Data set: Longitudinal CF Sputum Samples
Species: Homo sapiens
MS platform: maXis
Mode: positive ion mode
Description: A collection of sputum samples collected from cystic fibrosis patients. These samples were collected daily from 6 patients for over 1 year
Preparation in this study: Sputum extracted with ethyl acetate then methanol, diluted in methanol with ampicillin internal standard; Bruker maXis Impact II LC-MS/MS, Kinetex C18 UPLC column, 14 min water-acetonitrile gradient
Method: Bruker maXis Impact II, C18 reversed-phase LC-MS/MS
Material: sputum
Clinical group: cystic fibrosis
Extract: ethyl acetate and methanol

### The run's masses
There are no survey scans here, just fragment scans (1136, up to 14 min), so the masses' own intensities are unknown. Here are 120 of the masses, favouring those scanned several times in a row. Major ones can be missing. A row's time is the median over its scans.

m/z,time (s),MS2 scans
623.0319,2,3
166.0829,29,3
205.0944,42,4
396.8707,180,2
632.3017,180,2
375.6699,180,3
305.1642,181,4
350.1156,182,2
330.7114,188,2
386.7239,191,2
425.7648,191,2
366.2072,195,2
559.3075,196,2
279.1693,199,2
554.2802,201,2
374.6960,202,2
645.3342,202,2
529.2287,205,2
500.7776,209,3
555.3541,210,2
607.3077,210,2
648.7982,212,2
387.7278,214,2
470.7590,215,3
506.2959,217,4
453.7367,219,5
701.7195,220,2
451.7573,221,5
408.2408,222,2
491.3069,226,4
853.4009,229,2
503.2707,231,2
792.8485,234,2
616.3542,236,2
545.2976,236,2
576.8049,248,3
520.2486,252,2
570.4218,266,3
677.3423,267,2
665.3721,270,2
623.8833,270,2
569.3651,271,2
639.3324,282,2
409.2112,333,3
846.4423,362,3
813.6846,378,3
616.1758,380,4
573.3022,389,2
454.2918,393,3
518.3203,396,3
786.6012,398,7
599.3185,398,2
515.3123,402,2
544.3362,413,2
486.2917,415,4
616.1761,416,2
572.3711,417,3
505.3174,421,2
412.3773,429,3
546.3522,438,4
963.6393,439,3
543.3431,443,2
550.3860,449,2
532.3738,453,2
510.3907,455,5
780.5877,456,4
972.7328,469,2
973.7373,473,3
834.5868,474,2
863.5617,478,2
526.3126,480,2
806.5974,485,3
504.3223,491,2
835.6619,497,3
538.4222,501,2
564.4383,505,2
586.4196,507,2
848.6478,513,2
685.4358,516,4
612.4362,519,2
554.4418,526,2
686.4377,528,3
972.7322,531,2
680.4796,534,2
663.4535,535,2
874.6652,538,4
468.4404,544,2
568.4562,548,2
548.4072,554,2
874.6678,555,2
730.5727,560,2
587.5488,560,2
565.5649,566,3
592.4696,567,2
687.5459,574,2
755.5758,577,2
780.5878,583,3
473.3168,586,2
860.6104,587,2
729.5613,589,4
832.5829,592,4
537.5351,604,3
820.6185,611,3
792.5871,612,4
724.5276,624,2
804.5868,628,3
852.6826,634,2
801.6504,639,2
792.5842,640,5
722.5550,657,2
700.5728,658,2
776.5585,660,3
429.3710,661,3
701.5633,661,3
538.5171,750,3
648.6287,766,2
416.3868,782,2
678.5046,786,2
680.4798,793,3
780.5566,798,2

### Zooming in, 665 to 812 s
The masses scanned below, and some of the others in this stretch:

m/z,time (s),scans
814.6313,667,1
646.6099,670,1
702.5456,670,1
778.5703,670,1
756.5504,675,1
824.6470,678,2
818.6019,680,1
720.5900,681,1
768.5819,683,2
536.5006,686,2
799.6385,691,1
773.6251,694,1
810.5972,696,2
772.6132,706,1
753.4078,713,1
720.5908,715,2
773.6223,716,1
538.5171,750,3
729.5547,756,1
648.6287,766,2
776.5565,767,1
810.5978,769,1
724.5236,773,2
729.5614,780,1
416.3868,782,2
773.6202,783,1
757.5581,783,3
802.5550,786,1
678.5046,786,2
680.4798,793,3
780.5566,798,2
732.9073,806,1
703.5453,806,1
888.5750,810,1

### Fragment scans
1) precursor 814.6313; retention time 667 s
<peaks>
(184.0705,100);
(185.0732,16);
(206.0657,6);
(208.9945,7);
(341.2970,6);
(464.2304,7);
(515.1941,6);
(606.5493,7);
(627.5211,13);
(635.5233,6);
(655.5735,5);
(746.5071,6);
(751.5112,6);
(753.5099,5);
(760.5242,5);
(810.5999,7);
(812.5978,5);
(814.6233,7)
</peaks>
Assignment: The ion is C46H89NO8P+.

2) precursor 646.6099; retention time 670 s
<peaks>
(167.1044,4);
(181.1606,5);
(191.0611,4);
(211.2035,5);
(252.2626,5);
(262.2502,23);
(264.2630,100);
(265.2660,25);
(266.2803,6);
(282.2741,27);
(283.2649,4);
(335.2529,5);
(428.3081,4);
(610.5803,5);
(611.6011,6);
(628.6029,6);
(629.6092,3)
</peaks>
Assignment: The ion is C42H80NO3+. This scan alone may not settle the call. Much of the strong signal is not assigned to this ion.

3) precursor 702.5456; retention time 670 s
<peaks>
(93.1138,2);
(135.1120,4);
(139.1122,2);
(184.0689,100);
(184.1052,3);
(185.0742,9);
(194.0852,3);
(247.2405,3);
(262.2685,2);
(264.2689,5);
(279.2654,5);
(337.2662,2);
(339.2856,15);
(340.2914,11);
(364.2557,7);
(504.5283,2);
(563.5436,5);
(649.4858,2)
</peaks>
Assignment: The ion is C39H77NO7P+. This scan alone may not settle the call.

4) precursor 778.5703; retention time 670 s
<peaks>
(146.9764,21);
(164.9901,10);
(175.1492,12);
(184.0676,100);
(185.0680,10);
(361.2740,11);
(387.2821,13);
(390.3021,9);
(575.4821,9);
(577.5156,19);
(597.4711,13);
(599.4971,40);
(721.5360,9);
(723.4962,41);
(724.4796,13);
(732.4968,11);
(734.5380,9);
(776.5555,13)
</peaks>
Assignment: Tentative composition C45H81NO7P+. Much of the strong signal is not assigned to this ion.

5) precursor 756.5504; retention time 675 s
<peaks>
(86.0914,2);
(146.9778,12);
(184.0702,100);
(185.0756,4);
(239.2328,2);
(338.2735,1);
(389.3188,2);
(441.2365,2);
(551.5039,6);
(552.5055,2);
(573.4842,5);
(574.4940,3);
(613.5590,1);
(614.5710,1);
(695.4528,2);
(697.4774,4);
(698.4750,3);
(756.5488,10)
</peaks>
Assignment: The ion is C42H79NO8P+. This scan alone may not settle the call.

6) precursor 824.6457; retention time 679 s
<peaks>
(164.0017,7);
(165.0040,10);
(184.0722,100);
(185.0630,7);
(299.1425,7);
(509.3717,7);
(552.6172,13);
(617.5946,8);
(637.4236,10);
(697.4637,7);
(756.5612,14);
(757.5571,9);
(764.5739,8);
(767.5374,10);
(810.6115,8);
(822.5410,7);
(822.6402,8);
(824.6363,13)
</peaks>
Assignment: C48H91NO7P+; most likely C48H90NO7P as [M+H]+. No structure assigned. This scan alone may not settle the call.
Peaks: 509.3717 = C30H54O4P+

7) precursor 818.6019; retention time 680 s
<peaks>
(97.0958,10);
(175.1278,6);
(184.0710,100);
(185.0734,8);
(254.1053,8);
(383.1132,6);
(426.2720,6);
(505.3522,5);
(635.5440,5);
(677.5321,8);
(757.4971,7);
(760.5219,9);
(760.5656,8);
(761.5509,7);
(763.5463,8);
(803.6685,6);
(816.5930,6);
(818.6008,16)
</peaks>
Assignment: Lipid: PC O-40:7 (C48H84NO7P, [M+H]+). Sum composition; the individual chains are not resolved.
Peaks: 760.5219 = C44H75NO7P+; 760.5656 = C45H79NO6P+; 761.5509 = C45H78O7P+; 818.6008 = C48H85NO7P+ precursor

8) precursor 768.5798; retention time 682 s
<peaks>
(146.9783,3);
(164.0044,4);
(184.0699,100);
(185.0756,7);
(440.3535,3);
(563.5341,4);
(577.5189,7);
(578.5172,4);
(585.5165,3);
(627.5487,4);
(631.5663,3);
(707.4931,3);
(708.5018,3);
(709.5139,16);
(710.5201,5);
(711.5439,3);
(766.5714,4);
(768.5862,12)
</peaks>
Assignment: Tentative composition C42H84NNaO7P+. This scan alone may not settle the call.
Peaks: 709.5139 = C39H75NaO7P+; 768.5862 = C42H84NNaO7P+ precursor

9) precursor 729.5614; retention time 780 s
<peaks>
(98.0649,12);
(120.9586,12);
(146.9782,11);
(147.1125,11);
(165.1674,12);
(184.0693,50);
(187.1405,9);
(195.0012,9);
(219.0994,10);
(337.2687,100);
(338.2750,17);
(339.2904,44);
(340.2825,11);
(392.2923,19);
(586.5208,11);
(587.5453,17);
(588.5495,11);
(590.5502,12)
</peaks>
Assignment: Tentative composition C41H79NO7P+. The selected precursor is its M+1 isotope peak.

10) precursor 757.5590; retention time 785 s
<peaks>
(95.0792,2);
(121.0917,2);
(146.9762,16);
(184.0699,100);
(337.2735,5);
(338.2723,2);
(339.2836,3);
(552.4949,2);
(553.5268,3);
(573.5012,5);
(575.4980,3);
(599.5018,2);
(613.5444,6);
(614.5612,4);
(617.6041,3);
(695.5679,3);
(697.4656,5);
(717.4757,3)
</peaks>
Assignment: Tentative composition C42H79NO8P+. The selected precursor is its M+1 isotope peak.

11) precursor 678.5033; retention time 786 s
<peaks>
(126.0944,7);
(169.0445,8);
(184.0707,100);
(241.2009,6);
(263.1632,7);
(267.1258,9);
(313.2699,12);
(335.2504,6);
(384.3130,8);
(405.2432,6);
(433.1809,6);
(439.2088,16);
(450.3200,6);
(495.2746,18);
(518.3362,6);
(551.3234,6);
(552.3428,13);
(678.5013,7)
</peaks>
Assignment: Fragments are those of a phosphatidylcholine. Mass fits PC 28:0, C36H72NO8P, as [M+H]+.
Peaks: 263.1632 = C16H23O3+; 678.5013 = C36H73NO8P+ precursor

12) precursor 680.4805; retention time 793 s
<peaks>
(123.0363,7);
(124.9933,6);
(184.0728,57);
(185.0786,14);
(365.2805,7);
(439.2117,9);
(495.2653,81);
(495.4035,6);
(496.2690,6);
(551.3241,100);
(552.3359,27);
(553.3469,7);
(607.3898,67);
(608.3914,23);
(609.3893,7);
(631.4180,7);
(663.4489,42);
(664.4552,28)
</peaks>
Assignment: The ion is C42H67NO4P+.
Peaks: 495.2653 = C30H40O4P+; 551.3241 = C34H48O4P+; 553.3469 = C34H50O4P+; 607.3898 = C38H56O4P+; 663.4489 = C42H64O4P+

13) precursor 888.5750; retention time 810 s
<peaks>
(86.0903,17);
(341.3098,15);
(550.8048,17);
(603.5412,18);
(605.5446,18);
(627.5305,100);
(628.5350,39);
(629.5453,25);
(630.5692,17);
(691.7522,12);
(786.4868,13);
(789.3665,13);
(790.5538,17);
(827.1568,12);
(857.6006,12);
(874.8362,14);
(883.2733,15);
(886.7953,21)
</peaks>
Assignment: Tentative composition C47H84O13P+. The selected precursor is its M+1 isotope peak.

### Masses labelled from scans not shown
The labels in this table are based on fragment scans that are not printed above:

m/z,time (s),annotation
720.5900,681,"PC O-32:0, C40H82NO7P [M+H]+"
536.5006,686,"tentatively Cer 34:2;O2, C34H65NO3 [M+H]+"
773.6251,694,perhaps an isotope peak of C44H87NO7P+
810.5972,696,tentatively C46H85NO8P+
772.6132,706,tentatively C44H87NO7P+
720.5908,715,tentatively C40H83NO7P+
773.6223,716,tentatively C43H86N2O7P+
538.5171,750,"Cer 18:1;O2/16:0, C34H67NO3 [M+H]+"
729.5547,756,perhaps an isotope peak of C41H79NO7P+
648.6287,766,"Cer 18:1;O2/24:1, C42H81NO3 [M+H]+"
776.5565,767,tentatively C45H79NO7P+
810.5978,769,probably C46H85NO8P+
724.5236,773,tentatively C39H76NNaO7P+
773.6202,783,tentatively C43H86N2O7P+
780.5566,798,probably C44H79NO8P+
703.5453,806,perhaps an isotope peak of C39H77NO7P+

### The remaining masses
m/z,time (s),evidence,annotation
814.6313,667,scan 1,probably C46H89NO8P+
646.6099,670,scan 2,probably C42H80NO3+ (the spectrum may be mixed)
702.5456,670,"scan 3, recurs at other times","probably C39H77NO7P+ (perhaps background, or a peak's tail)"
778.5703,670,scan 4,tentatively C45H81NO7P+ (the spectrum may be mixed)
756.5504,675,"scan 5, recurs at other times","probably C42H79NO8P+ (perhaps background, or a peak's tail)"
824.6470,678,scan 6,probably C48H90NO7P [M+H]+
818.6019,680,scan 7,"PC O-40:7, C48H84NO7P [M+H]+"
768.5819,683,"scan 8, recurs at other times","tentatively C42H84NNaO7P+ (perhaps background, or a peak's tail)"
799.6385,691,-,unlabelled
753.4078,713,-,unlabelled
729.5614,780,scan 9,perhaps an isotope peak of C41H79NO7P+
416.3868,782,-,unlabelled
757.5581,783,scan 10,perhaps an isotope peak of C42H79NO8P+
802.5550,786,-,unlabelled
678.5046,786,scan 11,"PC 28:0, C36H72NO8P [M+H]+"
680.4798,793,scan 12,C42H67NO4P+
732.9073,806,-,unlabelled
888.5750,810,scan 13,perhaps an isotope peak of C47H84O13P+